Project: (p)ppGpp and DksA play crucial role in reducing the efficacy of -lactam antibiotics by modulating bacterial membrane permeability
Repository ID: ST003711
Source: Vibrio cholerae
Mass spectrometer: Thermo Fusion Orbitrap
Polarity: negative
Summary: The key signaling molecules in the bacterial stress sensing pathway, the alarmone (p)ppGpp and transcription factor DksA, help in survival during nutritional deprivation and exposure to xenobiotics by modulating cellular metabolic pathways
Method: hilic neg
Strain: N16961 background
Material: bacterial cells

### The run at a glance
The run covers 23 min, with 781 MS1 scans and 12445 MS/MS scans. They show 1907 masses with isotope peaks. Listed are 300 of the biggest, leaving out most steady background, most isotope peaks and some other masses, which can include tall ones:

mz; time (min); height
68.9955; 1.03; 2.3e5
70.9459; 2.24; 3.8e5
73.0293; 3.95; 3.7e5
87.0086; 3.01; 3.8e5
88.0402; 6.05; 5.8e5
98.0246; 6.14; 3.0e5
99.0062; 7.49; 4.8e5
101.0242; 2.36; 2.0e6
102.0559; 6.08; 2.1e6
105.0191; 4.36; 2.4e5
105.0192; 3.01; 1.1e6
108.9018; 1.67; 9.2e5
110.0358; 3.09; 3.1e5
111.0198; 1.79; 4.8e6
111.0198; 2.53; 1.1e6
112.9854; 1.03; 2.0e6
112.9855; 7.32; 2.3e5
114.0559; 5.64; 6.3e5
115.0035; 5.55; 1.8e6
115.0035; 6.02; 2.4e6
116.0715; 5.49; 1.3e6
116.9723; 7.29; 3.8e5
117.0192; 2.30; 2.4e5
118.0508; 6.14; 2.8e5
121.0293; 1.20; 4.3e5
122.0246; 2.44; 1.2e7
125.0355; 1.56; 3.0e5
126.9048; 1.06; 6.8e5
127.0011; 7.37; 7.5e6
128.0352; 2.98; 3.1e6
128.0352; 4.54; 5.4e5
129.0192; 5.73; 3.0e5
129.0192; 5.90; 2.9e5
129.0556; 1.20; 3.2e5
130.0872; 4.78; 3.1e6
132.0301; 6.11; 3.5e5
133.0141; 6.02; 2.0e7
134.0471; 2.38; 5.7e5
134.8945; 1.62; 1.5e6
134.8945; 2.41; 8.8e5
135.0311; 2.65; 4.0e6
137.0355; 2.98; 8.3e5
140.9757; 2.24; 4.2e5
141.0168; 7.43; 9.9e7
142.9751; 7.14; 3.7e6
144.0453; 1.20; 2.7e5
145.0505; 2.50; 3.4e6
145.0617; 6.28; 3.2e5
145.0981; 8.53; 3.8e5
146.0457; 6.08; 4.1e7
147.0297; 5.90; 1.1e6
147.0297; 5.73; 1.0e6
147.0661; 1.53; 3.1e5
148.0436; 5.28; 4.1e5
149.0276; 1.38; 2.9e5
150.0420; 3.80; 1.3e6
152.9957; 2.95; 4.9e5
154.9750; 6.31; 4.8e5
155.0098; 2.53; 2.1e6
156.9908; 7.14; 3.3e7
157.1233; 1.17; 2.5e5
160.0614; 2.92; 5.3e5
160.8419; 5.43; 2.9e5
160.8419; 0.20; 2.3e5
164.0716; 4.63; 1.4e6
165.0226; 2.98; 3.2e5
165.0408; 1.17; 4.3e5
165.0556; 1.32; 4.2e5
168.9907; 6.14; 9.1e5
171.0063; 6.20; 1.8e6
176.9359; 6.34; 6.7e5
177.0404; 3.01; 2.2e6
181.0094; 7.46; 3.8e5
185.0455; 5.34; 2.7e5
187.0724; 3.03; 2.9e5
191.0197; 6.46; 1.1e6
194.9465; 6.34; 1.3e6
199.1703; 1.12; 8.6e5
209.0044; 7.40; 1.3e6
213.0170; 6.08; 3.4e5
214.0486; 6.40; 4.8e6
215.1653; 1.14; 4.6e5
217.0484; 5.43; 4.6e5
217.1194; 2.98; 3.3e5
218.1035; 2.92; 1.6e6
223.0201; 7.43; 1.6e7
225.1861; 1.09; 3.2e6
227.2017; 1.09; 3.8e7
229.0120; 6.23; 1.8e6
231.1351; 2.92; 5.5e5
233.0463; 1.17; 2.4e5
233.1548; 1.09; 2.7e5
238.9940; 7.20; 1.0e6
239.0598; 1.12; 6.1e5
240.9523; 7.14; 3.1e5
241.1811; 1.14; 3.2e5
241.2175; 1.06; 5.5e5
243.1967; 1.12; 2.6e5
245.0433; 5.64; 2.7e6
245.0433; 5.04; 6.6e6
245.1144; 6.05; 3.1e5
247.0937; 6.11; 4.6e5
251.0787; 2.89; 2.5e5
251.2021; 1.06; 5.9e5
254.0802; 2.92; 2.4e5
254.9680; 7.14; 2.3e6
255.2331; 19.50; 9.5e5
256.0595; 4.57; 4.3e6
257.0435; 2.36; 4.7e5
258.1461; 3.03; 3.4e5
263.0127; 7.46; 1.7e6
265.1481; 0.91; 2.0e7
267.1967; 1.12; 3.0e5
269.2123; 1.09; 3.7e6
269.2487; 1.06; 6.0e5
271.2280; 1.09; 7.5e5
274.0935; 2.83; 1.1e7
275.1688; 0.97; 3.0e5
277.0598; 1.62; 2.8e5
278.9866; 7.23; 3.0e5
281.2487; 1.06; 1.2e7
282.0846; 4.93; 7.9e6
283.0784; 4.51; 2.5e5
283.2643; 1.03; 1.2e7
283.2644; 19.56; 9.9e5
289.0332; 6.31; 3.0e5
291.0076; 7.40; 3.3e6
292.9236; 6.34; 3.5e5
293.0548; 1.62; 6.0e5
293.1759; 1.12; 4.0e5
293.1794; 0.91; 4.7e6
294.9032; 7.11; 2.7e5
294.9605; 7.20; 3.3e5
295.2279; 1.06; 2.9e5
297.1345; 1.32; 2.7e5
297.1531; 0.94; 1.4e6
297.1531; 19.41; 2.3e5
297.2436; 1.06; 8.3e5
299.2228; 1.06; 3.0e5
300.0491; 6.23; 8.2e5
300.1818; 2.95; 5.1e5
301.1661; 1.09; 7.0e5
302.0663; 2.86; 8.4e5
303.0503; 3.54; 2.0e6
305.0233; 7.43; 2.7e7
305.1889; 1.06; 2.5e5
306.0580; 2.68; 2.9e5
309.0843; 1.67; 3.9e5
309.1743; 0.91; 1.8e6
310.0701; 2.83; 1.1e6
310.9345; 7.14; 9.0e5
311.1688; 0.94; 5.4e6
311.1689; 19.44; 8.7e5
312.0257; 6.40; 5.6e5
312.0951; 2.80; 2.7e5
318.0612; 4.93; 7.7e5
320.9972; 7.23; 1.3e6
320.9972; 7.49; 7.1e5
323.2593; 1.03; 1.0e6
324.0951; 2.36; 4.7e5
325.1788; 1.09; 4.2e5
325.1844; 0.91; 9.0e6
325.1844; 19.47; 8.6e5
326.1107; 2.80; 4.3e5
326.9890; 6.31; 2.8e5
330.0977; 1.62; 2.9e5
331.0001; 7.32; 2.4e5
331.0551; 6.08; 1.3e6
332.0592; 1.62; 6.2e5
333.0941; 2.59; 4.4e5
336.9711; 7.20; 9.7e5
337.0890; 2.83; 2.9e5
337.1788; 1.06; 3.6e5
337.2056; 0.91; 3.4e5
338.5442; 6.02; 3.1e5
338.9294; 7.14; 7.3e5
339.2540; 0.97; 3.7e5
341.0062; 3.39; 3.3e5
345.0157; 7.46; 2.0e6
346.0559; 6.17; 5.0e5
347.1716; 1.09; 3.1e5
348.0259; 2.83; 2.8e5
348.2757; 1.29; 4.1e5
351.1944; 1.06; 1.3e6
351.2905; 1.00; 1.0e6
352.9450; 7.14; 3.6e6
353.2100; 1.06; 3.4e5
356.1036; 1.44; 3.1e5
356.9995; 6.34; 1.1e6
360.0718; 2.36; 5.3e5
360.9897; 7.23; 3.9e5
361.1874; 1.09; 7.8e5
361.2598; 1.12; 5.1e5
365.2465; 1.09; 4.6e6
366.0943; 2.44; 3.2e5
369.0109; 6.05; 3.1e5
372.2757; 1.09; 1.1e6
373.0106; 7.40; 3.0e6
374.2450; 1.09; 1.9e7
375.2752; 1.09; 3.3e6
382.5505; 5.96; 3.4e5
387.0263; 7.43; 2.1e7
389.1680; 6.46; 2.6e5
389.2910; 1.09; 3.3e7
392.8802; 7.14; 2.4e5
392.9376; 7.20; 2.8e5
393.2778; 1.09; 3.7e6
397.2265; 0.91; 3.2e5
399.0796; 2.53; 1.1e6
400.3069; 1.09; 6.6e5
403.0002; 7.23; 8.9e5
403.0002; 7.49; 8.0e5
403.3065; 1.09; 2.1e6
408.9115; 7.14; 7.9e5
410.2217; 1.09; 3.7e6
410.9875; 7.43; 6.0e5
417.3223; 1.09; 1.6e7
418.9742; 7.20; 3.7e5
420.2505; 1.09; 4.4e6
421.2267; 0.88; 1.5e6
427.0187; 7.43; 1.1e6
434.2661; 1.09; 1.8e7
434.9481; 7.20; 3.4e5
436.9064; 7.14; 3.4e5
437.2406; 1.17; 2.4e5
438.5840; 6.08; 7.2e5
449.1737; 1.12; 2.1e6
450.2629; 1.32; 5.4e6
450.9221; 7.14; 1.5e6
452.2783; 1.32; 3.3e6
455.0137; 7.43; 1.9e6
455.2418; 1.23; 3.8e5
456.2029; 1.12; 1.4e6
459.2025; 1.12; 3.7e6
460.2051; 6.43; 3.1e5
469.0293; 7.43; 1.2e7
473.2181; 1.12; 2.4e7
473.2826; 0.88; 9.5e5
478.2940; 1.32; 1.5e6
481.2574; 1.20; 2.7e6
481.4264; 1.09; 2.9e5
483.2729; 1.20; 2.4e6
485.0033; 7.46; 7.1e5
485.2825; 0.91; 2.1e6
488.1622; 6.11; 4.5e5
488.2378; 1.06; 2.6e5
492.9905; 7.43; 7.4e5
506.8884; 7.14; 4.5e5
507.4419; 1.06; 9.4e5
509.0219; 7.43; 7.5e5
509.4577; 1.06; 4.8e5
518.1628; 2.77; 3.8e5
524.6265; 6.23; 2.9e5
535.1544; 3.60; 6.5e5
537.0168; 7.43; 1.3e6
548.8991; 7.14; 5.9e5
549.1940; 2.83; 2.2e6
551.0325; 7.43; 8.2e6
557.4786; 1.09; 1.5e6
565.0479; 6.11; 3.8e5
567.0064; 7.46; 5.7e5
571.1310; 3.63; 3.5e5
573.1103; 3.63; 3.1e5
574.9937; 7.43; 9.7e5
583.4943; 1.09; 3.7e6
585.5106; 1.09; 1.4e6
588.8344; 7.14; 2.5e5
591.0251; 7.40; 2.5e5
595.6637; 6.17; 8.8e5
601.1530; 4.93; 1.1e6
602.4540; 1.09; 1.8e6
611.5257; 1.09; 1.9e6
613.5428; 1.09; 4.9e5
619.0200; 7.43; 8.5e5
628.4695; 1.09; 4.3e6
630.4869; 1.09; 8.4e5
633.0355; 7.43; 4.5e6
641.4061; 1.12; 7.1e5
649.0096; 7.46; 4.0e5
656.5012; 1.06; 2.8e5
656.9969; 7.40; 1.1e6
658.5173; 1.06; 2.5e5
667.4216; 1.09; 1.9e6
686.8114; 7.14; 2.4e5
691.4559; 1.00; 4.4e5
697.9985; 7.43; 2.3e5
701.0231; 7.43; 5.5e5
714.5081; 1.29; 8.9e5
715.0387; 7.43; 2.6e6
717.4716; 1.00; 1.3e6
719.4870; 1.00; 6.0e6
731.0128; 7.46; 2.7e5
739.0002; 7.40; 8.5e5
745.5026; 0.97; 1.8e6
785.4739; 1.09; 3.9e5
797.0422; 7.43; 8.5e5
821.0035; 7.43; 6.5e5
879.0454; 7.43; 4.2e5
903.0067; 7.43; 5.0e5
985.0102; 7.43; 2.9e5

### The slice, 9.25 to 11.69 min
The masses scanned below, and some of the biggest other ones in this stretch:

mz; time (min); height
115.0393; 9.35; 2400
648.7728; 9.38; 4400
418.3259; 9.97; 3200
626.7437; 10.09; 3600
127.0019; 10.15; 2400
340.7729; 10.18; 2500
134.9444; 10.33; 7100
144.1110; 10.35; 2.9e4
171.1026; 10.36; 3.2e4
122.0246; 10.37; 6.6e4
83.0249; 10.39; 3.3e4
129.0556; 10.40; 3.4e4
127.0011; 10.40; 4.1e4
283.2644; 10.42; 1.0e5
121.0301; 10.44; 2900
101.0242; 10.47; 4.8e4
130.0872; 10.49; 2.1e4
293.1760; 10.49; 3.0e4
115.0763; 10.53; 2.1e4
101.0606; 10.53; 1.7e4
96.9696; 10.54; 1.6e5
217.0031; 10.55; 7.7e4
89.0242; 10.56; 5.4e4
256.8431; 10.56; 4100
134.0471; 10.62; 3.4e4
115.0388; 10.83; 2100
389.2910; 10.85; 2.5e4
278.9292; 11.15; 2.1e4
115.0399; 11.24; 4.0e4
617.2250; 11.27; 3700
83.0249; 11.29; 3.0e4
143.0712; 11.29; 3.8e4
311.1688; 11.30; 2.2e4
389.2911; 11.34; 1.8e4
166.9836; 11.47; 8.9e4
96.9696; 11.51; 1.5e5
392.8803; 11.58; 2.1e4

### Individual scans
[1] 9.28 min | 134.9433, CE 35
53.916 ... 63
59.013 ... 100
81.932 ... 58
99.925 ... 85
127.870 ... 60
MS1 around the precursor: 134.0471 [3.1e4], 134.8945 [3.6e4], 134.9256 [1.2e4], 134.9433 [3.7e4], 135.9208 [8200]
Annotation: Likely inorganic or metal-containing ion. The spectrum may be mixed.

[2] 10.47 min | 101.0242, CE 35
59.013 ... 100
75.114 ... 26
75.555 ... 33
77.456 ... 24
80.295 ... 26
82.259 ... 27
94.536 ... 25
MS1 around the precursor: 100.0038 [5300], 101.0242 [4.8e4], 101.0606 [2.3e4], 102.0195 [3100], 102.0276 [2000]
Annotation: Precursor loses C2H2O to 59.013. The ion is C4H5O3-. This scan alone may not settle the call. Some main peaks are unassigned, so the spectrum may be mixed.

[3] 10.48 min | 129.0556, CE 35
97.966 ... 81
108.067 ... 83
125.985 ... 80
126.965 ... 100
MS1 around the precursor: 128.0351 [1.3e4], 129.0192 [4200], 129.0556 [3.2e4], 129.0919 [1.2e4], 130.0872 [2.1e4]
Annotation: Best ion formula, uncertain: C6H9O3-. Some main peaks are unassigned, so the spectrum may be mixed.

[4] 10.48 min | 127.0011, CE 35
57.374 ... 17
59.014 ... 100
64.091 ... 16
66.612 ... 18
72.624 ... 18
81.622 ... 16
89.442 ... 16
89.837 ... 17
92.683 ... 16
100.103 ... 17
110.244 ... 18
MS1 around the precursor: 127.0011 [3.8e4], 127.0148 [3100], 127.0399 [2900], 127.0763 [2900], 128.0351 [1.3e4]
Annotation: The ion is C3H4NaO4-. This ion alone may not settle the call. Some main peaks are unassigned, so the spectrum may be mixed.

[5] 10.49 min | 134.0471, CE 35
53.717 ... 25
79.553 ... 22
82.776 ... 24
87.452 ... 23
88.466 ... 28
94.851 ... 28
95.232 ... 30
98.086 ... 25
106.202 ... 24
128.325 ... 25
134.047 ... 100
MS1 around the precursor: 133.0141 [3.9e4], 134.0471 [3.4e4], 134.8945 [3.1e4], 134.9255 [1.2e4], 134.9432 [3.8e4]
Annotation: The ion is C5H4N5-. This scan alone may not settle the call. Some main peaks are unassigned, so the spectrum may be mixed.

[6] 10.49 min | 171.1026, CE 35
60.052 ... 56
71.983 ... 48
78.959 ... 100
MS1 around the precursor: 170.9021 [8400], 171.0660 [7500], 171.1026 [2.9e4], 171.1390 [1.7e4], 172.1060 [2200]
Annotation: Best ion formula, uncertain: C9H15O3-. Some main peaks are unassigned, so the spectrum may be mixed. The spectrum may be mixed.

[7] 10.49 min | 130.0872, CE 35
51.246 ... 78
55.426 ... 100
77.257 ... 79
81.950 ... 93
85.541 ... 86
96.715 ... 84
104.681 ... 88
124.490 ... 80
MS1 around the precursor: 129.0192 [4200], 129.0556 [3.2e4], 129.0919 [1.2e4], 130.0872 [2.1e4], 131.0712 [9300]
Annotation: Best ion formula, uncertain: C6H12NO2-. This scan alone may not settle the call. Some main peaks are unassigned, so the spectrum may be mixed.

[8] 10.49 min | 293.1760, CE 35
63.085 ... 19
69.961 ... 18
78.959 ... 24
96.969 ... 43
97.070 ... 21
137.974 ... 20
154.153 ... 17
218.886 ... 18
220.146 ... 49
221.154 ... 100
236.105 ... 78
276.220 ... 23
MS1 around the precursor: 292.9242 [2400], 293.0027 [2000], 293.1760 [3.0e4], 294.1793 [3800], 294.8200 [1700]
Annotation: The ion is C17H25O4-. This scan alone may not settle the call.

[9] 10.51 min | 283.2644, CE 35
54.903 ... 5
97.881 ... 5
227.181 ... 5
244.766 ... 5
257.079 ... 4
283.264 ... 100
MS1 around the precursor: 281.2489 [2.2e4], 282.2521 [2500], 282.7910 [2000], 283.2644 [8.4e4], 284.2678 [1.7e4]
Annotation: Best ion formula, uncertain: C18H35O2-.

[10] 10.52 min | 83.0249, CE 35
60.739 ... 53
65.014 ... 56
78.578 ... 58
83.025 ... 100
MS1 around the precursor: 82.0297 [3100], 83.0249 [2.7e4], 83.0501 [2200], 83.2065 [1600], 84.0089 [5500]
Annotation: Precursor loses H2O to 65.014. Best ion formula, uncertain: C3H3N2O-. This scan alone may not settle the call.

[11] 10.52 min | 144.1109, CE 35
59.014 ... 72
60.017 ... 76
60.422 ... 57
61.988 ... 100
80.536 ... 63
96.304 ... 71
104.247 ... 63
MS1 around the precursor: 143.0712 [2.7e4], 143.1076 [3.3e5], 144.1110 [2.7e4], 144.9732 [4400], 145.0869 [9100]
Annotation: The ion is C8H15O2-. What was isolated is the M+1 isotope of that ion.

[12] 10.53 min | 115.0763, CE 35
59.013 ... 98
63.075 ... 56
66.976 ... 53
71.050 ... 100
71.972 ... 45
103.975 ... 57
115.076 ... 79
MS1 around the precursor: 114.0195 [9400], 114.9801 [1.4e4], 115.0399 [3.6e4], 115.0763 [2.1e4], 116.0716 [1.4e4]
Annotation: Precursor loses C4H8 to 59.013. The ion is C6H11O2-. The spectrum may be mixed.

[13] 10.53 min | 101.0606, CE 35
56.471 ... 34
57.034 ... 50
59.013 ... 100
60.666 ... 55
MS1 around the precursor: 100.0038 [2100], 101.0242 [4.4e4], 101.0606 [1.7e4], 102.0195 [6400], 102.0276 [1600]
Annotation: Precursor loses C3H6 to 59.013. Ion C5H9O2-, likely [M-H]- of C5H10O2; structure open. The spectrum may be mixed.
Ranked candidates for C5H10O2 [M-H]-: 0.18 Propyl acetate, CCCOC(C)=O | 0.11 Isopropyl acetate, CC(=O)OC(C)C | 0.05 Methyl isobutyrate, COC(=O)C(C)C | 0.05 isovalerate, CC(C)CC(=O)O | 0.04 pent-4-ene-2,2-diol, C=CCC(C)(O)O | 0.57 something else

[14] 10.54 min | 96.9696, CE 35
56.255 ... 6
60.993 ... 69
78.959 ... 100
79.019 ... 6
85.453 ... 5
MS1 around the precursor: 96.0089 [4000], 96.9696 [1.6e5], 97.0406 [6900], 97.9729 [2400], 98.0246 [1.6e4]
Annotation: Precursor loses H2O to 78.959, HCl to 60.993. Ion CH2ClO3-, likely [M-H]- of CH3ClO3; structure open. This scan alone may not settle the call.
Ranked candidates: 0.25 chloromethanetriol, OC(O)(O)Cl as [M-H]- | 0.04 Carbonic acid, O=C(O)O as [M+Cl]- | 0.71 something else

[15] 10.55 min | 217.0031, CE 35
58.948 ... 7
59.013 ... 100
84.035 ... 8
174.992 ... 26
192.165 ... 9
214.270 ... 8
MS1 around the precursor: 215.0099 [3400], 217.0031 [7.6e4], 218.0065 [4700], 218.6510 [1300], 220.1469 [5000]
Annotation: Precursor loses C2H2O to 174.992.

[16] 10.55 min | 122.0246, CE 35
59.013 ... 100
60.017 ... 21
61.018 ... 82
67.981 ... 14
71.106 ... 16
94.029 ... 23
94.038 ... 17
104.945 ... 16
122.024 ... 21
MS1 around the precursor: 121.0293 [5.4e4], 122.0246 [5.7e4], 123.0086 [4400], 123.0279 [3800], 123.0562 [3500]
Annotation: Precursor loses CO to 94.029. Ion C6H4NO2-, likely [M-H]- of C6H5NO2; structure open.

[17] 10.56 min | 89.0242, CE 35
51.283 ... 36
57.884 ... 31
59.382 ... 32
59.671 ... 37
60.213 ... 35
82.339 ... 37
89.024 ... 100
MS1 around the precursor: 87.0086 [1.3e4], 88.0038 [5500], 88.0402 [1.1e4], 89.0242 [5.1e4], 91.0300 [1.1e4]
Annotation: Best ion formula, uncertain: C3H5O3-. This scan alone may not settle the call. Some main peaks are unassigned, so the spectrum may be mixed.

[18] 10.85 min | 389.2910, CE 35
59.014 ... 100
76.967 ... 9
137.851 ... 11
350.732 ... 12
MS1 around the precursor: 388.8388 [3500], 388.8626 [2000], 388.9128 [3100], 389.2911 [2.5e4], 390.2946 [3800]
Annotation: The ion is C21H41O6-.

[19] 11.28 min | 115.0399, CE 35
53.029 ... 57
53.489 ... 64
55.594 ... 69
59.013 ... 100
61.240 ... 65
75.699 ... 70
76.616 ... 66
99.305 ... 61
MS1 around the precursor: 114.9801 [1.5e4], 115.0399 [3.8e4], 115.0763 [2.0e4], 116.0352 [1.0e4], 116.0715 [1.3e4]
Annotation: The ion is C5H7O3-. This scan alone may not settle the call. Some main peaks are unassigned, so the spectrum may be mixed. The spectrum may be mixed.

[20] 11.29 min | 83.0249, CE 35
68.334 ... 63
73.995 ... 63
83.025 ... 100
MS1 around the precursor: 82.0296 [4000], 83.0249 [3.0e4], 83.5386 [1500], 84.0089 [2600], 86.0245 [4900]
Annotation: The ion is C3H3N2O-. This scan alone may not settle the call. Some main peaks are unassigned, so the spectrum may be mixed.

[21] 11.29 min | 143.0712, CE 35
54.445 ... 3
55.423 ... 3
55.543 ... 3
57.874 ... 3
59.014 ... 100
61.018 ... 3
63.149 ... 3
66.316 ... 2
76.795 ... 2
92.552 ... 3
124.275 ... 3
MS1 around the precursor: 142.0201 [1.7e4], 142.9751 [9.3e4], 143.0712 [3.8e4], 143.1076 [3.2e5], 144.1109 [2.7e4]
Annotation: Ion C7H11O3-, likely [M-H]- of C7H12O3; structure open. The spectrum may be mixed.

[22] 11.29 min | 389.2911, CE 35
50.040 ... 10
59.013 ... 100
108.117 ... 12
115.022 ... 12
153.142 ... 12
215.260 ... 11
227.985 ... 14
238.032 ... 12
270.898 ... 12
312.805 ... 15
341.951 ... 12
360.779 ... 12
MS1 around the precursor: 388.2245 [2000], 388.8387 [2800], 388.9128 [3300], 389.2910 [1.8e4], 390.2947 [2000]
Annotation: Best ion formula, uncertain: C21H41O6-. Some main peaks are unassigned, so the spectrum may be mixed.

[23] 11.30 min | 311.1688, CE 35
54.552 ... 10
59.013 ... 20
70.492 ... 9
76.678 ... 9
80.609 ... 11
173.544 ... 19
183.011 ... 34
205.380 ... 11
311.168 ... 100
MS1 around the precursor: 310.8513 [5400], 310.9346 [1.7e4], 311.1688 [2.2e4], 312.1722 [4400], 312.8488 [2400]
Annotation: Best ion formula, uncertain: C17H27O3S-. This scan alone may not settle the call. The spectrum may be mixed.

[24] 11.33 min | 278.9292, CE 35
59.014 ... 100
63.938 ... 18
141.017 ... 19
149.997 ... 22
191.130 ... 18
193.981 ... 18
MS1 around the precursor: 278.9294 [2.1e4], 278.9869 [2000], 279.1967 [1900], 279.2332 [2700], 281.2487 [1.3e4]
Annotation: Reads as salt cluster ion (C4H6O8ClNaK-).

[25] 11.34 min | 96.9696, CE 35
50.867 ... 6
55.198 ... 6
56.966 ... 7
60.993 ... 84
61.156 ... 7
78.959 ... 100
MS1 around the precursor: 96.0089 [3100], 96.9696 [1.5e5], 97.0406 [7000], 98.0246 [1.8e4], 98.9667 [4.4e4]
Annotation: Precursor loses H2O to 78.959, HCl to 60.993. Ion CH2ClO3-, likely [M-H]- of CH3ClO3; structure open. This scan alone may not settle the call.
Ranked candidates: 0.28 chloromethanetriol, OC(O)(O)Cl as [M-H]- | 0.04 Carbonic acid, O=C(O)O as [M+Cl]- | 0.68 something else

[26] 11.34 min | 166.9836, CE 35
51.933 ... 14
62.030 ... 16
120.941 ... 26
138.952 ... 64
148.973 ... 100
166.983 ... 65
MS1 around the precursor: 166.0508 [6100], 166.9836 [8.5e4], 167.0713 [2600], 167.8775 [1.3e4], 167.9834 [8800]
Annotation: Likely inorganic or metal-containing ion.

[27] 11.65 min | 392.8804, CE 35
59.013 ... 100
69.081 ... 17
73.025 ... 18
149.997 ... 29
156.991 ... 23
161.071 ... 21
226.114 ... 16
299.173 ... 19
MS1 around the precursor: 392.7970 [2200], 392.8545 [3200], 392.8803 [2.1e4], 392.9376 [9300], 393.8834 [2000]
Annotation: Unknown.

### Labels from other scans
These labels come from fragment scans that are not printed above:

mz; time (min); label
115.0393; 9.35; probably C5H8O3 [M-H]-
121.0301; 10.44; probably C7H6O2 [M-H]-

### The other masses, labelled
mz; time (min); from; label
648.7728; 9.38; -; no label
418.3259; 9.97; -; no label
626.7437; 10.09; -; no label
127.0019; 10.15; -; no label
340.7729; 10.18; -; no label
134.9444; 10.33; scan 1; probably an inorganic or metal-containing ion
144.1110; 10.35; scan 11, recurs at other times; perhaps an isotope peak of C8H15O2- (perhaps background, or a peak's tail)
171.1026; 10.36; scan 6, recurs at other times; tentatively C9H15O3- (the spectrum may be mixed) (perhaps background, or a peak's tail)
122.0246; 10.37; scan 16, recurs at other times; probably C6H5NO2 [M-H]- (perhaps background, or a peak's tail)
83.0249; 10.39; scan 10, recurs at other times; tentatively C3H3N2O- (perhaps background, or a peak's tail)
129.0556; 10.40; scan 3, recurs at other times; tentatively C6H9O3- (the spectrum may be mixed) (perhaps background, or a peak's tail)
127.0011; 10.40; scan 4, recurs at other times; probably C3H4NaO4- (the spectrum may be mixed) (perhaps background, or a peak's tail)
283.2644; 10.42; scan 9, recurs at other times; tentatively C18H35O2- (perhaps background, or a peak's tail)
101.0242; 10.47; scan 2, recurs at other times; probably C4H5O3- (the spectrum may be mixed) (perhaps background, or a peak's tail)
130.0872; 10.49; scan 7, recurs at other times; tentatively C6H12NO2- (the spectrum may be mixed) (perhaps background, or a peak's tail)
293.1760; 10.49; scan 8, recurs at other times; probably C17H25O4- (perhaps background, or a peak's tail)
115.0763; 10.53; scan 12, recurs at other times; probably C6H11O2- (the spectrum may be mixed) (perhaps background, or a peak's tail)
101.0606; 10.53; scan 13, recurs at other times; probably C5H10O2 [M-H]- (the spectrum may be mixed) (perhaps background, or a peak's tail)
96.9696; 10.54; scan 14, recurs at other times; probably CH3ClO3 [M-H]- (perhaps background, or a peak's tail)
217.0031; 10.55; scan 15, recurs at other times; no label (perhaps background, or a peak's tail)
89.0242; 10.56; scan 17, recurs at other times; tentatively C3H5O3- (the spectrum may be mixed) (perhaps background, or a peak's tail)
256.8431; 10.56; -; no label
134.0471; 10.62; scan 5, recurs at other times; probably C5H4N5- (the spectrum may be mixed) (perhaps background, or a peak's tail)
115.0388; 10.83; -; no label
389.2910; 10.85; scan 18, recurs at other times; C21H41O6- (perhaps background, or a peak's tail)
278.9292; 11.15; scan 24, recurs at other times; probably a salt cluster ion (perhaps background, or a peak's tail)
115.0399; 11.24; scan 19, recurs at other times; probably C5H7O3- (the spectrum may be mixed) (perhaps background, or a peak's tail)
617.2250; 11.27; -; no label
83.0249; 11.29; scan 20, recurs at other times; probably C3H3N2O- (the spectrum may be mixed) (perhaps background, or a peak's tail)
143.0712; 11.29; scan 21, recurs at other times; probably C7H12O3 [M-H]- (the spectrum may be mixed) (perhaps background, or a peak's tail)
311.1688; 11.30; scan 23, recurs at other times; tentatively C17H27O3S- (the spectrum may be mixed) (perhaps background, or a peak's tail)
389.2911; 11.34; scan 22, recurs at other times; tentatively C21H41O6- (the spectrum may be mixed) (perhaps background, or a peak's tail)
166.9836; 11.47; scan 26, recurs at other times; probably an inorganic or metal-containing ion (perhaps background, or a peak's tail)
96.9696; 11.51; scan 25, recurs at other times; probably CH3ClO3 [M-H]- (perhaps background, or a peak's tail)
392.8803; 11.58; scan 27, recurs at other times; no label (perhaps background, or a peak's tail)